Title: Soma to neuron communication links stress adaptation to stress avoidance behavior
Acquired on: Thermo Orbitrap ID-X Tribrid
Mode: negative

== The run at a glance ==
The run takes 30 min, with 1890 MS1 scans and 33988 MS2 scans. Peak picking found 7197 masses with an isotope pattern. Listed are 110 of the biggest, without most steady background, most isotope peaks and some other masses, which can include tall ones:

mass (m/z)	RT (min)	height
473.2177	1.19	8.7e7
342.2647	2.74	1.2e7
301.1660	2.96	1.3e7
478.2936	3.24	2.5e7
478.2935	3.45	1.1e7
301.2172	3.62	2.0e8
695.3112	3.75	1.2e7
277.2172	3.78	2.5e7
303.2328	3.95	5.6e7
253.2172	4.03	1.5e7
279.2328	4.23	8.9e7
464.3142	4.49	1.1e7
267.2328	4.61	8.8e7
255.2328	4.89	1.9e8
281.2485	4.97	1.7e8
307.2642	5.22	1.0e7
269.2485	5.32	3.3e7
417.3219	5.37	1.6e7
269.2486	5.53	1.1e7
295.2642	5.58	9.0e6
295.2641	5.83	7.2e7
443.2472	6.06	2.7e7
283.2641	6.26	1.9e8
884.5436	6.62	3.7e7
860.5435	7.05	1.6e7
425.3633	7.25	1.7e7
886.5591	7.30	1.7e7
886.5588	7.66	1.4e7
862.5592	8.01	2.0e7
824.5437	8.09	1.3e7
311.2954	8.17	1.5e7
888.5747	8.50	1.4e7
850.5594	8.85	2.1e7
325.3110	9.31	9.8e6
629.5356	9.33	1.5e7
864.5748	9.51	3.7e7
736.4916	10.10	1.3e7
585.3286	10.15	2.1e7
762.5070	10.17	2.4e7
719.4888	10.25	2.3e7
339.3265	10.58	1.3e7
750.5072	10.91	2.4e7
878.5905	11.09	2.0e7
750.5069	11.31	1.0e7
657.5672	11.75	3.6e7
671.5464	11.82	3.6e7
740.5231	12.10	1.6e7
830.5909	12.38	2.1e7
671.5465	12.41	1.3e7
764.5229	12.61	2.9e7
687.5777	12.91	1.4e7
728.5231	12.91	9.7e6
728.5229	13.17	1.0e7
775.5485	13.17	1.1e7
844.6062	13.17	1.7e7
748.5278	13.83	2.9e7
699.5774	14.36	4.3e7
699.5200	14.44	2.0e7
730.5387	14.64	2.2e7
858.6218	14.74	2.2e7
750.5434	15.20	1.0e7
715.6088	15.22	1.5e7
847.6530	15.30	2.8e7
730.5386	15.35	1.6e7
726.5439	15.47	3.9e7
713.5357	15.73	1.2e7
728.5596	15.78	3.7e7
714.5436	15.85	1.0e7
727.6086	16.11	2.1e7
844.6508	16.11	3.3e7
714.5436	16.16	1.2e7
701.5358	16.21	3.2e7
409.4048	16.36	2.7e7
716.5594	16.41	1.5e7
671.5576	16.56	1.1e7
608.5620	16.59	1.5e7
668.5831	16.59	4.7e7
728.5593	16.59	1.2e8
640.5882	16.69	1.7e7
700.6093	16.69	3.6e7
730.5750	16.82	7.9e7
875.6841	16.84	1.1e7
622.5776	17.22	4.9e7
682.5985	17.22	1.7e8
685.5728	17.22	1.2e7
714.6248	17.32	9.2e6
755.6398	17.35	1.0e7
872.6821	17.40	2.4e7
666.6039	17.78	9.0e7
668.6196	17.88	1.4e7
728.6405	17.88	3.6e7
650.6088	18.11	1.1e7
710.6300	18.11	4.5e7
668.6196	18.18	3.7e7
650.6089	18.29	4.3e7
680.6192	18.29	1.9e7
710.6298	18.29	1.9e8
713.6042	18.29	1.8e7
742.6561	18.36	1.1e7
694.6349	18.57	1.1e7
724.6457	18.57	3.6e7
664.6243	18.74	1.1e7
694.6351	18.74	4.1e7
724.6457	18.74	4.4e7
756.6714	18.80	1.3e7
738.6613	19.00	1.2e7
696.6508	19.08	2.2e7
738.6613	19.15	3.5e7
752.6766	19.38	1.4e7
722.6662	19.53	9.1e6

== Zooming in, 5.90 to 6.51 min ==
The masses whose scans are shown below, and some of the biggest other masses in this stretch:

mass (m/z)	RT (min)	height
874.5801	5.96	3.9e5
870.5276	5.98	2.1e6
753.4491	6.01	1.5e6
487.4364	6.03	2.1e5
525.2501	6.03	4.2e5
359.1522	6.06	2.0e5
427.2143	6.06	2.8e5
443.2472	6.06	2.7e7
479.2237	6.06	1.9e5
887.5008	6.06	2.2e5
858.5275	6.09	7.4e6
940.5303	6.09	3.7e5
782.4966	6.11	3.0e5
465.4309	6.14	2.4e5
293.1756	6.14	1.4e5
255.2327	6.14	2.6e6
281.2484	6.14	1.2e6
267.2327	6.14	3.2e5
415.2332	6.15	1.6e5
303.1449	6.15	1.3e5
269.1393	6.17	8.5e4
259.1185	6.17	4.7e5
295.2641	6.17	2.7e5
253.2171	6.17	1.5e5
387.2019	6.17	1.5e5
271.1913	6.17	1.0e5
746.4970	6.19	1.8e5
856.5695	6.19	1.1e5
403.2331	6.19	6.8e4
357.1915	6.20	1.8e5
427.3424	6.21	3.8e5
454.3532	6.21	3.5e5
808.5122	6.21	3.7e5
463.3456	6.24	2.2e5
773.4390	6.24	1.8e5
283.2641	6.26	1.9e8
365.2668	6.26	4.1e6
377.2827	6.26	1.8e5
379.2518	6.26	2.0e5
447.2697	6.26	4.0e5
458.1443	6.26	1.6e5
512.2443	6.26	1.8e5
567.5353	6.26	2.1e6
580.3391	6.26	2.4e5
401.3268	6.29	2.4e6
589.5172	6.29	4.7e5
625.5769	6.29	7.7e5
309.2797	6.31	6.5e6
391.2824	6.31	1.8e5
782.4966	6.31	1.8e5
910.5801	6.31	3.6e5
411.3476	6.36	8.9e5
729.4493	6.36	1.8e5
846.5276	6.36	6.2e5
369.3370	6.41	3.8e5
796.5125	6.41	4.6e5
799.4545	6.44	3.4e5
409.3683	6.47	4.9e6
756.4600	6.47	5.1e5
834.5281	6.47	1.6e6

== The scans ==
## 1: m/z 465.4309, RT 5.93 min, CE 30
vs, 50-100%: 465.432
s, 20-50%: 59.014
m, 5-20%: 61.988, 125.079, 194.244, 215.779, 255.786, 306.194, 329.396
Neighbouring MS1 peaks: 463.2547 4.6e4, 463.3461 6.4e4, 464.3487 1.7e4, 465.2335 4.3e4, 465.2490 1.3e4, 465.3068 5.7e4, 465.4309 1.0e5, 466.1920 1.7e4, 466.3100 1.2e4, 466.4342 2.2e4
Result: Ion formula probably C30H57O3-. A better scan would help confirm this. The spectrum may be mixed.

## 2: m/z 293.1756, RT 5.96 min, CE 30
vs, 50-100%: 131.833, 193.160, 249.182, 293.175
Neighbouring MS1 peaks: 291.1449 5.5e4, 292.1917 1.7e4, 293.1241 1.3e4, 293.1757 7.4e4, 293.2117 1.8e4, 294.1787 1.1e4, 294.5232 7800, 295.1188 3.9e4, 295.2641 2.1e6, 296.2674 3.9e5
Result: C17H25O4-; most likely C17H26O4 as [M-H]-. No structure assigned.

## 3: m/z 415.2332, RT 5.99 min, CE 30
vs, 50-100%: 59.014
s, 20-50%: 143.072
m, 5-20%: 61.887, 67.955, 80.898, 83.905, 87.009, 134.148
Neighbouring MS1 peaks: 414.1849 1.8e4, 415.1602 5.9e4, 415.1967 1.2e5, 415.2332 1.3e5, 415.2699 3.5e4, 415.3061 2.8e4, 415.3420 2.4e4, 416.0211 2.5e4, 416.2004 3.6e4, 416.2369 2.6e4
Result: Composition C21H35O8-; not identified further.
Assigned peaks: m/z 143.072 C7H11O3- | m/z 87.009 C3H3O3- | m/z 59.014 C2H3O2-

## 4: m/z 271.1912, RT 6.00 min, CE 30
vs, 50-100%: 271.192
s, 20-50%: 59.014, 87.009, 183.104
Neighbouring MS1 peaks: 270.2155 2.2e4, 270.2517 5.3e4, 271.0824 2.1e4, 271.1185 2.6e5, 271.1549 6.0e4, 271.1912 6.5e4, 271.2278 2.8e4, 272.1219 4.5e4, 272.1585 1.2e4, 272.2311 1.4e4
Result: Composition C15H27O4-; not identified further.
Assigned peaks: m/z 271.192 precursor | m/z 87.009 C3H3O3- | m/z 59.014 C2H3O2-

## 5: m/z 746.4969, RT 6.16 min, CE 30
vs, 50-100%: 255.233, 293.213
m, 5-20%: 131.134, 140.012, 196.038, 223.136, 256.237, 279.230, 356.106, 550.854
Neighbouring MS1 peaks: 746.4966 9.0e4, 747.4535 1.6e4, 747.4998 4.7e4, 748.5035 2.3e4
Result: Lipid PE 34:2;O2 (C39H74NO10P, [M-H]-); chains and positions are not fixed.
Assigned peaks: m/z 356.106 C19H19NO4P- | m/z 293.213 C18H29O3- | m/z 255.233 C16H31O2- | m/z 196.038 C5H11NO5P- | m/z 140.012 C2H7NO4P-

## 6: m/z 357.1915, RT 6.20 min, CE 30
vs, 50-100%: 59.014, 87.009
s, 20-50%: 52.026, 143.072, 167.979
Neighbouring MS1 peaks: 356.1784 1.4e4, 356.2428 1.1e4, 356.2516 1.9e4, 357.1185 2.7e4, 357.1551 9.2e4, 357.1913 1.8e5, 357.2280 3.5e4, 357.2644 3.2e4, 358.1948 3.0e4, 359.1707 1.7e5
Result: Composition C18H29O7-; not identified further.
Assigned peaks: m/z 143.072 C7H11O3- | m/z 87.009 C3H3O3- | m/z 59.014 C2H3O2-

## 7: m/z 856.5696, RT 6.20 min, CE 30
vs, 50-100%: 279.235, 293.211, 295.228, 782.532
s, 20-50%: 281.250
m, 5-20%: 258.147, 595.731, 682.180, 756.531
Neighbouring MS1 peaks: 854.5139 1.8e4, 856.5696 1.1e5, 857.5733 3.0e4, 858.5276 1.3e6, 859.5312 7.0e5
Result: Lipid PC 36:4;O (C44H80NO9P, [M+CH3COO]-); chains and positions are not fixed.

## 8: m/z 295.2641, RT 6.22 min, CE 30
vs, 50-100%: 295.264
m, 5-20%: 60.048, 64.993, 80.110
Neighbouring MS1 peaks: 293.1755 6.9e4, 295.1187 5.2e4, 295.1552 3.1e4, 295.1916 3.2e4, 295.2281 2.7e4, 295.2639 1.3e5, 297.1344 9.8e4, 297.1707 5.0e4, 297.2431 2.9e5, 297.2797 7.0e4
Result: Ion formula probably C19H35O2-. A better scan would help confirm this. The spectrum may be mixed.

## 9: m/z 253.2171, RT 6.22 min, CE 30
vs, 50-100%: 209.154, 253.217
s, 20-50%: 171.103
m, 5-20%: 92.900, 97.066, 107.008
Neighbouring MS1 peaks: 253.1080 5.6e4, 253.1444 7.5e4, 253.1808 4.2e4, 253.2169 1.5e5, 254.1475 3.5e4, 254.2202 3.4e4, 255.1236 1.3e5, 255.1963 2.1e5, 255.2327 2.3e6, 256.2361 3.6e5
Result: C16H29O2-; most likely C16H30O2 as [M-H]-. No structure assigned. The spectrum may be mixed.
Assigned peaks: m/z 253.217 precursor | m/z 209.154 C13H21O2- | m/z 97.066 C6H9O-

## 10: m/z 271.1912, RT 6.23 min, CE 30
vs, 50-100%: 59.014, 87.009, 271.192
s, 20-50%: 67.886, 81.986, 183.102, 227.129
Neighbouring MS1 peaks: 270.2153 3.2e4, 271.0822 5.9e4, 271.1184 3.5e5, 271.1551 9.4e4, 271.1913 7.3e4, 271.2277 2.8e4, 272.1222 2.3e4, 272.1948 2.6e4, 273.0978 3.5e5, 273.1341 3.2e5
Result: Composition C15H27O4-; not identified further.
Assigned peaks: m/z 271.192 precursor | m/z 227.129 C12H19O4- | m/z 183.102 C10H15O3- | m/z 87.009 C3H3O3- | m/z 59.014 C2H3O2-

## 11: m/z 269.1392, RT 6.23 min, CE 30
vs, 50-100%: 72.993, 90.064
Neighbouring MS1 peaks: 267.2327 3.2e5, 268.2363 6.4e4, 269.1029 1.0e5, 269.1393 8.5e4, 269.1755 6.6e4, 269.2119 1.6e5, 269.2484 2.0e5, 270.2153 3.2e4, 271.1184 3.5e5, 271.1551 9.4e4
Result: Composition C14H21O5-; not identified further. A better scan would help confirm this. The spectrum may be mixed.
Assigned peaks: m/z 72.993 C2HO3-

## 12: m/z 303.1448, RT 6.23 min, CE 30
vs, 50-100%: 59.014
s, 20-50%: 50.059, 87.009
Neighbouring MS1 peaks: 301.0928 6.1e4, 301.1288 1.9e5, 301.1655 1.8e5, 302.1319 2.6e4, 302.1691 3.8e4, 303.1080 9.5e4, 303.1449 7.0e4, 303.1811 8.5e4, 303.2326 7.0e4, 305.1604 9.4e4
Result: Composition C14H23O7-; not identified further. A better scan would help confirm this. The spectrum may be mixed.
Assigned peaks: m/z 87.009 C3H3O3- | m/z 59.014 C2H3O2-

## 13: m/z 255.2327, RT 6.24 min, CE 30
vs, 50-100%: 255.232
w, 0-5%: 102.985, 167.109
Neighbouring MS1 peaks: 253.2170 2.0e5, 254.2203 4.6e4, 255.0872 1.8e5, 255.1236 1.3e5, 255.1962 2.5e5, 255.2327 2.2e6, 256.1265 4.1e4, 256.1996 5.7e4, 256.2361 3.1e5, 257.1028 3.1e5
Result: Composition C16H31O2-; not identified further. A better scan would help confirm this.

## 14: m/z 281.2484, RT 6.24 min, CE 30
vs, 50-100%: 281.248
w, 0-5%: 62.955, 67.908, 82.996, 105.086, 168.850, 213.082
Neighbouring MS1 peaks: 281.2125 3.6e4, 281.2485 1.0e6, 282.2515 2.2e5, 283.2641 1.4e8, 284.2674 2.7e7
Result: Ion formula probably C18H33O2-. Possibly formed in the source.

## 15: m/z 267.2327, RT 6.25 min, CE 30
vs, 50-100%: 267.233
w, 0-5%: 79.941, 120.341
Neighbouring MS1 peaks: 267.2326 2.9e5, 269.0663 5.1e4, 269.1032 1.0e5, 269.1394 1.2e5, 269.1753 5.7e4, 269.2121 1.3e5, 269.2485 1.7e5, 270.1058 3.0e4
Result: Composition C17H31O2-; not identified further. A better scan would help confirm this.

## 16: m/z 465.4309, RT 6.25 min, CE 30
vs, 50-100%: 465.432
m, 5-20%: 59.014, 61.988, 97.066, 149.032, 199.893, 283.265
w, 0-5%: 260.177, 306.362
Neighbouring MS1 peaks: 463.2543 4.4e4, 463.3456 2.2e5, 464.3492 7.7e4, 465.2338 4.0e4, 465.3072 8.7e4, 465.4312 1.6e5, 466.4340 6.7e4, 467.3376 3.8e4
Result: Ion formula probably C30H57O3-. A better scan would help confirm this.

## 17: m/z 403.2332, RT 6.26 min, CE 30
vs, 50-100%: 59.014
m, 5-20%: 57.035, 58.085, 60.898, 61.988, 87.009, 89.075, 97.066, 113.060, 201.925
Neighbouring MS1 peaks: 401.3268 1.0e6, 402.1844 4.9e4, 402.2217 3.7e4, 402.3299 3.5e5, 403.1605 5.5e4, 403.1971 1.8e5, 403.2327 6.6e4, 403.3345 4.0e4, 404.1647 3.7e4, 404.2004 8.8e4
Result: Composition C20H35O8-; not identified further.
Assigned peaks: m/z 113.060 C6H9O2- | m/z 97.066 C6H9O- | m/z 87.009 C3H3O3- | m/z 59.014 C2H3O2- | m/z 57.035 C3H5O-

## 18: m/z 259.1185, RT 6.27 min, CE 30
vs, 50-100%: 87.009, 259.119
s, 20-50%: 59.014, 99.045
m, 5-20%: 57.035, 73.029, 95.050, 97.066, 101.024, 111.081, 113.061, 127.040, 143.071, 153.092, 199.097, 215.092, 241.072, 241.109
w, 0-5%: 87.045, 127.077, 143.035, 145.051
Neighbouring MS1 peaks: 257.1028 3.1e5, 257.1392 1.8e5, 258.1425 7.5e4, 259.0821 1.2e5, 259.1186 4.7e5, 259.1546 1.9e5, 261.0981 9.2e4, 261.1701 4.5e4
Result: Composition C12H19O6-; not identified further.
Assigned peaks: m/z 259.119 precursor | m/z 241.109 C12H17O5- | m/z 215.092 C10H15O5- | m/z 199.097 C10H15O4- | m/z 153.092 C9H13O2- | m/z 145.051 C6H9O4- | m/z 143.071 C7H11O3- | m/z 143.035 C6H7O4- | m/z 127.077 C7H11O2- | m/z 127.040 C6H7O3- | m/z 113.061 C6H9O2- | m/z 111.081 C7H11O- | m/z 101.024 C4H5O3- | m/z 99.045 C5H7O2- | m/z 97.066 C6H9O- | m/z 95.050 C6H7O- | m/z 87.045 C4H7O2- | m/z 87.009 C3H3O3- | m/z 73.029 C3H5O2- | m/z 59.014 C2H3O2- | m/z 57.035 C3H5O-

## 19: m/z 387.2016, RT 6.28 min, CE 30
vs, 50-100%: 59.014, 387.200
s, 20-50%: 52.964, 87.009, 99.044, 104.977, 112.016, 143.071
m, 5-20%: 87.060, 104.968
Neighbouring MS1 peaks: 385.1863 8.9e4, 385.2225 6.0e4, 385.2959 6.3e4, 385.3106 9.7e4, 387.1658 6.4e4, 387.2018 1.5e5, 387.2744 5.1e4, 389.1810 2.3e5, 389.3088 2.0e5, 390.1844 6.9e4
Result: Ion formula probably C19H31O8-. A better scan would help confirm this.
Assigned peaks: m/z 387.200 precursor | m/z 143.071 C7H11O3- | m/z 112.016 C5H4O3-• | m/z 99.044 C5H7O2- | m/z 87.009 C3H3O3- | m/z 59.014 C2H3O2-

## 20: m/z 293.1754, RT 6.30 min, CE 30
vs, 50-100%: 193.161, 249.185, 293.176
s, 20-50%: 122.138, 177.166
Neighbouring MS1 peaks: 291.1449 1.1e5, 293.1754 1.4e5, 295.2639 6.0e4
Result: Ion formula probably C17H25O4-. A better scan would help confirm this.

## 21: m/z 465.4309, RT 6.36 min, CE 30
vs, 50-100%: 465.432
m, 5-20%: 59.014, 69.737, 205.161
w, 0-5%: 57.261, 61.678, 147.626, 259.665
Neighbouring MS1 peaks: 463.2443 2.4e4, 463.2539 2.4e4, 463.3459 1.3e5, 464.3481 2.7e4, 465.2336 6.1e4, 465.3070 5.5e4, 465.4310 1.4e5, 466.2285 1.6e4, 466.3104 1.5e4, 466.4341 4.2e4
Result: Ion formula probably C30H57O3-. A better scan would help confirm this.

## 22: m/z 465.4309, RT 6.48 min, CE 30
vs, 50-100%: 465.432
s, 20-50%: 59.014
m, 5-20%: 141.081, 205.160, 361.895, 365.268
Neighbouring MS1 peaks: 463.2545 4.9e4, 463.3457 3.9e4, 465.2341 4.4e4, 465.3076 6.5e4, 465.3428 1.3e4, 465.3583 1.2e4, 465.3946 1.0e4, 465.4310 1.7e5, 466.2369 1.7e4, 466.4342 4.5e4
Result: Ion formula probably C30H57O3-. A better scan would help confirm this.
Assigned peaks: m/z 465.432 precursor | m/z 205.160 C14H21O- | m/z 59.014 C2H3O2-

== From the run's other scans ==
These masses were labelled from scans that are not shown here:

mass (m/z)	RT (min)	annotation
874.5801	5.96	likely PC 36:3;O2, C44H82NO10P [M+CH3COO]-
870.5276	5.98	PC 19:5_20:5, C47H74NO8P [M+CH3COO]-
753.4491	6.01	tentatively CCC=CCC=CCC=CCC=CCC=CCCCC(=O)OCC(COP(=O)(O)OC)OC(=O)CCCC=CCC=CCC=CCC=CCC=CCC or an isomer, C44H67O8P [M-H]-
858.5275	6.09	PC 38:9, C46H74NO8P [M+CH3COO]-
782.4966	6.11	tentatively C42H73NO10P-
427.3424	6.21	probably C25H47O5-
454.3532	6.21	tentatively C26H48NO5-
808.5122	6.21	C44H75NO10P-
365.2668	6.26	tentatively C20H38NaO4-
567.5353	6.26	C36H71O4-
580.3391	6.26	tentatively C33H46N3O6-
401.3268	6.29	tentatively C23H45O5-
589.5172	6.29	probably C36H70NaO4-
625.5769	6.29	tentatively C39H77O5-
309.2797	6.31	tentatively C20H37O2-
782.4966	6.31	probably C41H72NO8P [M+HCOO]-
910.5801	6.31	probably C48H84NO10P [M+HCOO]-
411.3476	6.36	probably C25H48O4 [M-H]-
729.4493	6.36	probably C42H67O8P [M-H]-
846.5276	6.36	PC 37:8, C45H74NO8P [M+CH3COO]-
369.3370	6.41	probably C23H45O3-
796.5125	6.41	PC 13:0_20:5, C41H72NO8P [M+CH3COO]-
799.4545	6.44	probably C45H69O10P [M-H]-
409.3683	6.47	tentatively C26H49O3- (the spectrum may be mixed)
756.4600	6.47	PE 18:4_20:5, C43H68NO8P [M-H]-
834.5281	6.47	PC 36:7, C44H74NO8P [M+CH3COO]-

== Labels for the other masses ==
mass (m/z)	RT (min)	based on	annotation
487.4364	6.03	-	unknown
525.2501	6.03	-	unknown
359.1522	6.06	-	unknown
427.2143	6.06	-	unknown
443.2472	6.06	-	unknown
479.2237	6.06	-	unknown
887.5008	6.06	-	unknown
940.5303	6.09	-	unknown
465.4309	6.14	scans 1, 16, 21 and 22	tentatively C30H57O3- (the spectrum may be mixed)
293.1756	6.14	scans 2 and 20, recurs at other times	probably C17H26O4 [M-H]- (perhaps background, or a peak's tail)
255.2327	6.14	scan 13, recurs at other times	probably C16H31O2- (perhaps background, or a peak's tail)
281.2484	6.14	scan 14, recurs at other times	tentatively C18H33O2- (perhaps background, or a peak's tail)
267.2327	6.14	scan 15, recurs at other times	probably C17H31O2- (perhaps background, or a peak's tail)
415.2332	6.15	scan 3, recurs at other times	C21H35O8- (perhaps background, or a peak's tail)
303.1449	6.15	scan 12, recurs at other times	probably C14H23O7- (the spectrum may be mixed) (perhaps background, or a peak's tail)
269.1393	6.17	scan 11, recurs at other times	probably C14H21O5- (the spectrum may be mixed) (perhaps background, or a peak's tail)
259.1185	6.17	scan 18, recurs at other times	C12H19O6- (perhaps background, or a peak's tail)
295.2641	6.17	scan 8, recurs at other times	tentatively C19H35O2- (the spectrum may be mixed) (perhaps background, or a peak's tail)
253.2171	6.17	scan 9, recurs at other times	probably C16H30O2 [M-H]- (the spectrum may be mixed) (perhaps background, or a peak's tail)
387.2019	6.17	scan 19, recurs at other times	tentatively C19H31O8- (perhaps background, or a peak's tail)
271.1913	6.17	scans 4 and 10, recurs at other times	C15H27O4- (perhaps background, or a peak's tail)
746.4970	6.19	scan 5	PE 34:2;O2, C39H74NO10P [M-H]-
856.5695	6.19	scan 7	likely PC 36:4;O, C44H80NO9P [M+CH3COO]-
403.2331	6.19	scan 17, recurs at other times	C20H35O8- (perhaps background, or a peak's tail)
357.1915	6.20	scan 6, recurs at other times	C18H29O7- (perhaps background, or a peak's tail)
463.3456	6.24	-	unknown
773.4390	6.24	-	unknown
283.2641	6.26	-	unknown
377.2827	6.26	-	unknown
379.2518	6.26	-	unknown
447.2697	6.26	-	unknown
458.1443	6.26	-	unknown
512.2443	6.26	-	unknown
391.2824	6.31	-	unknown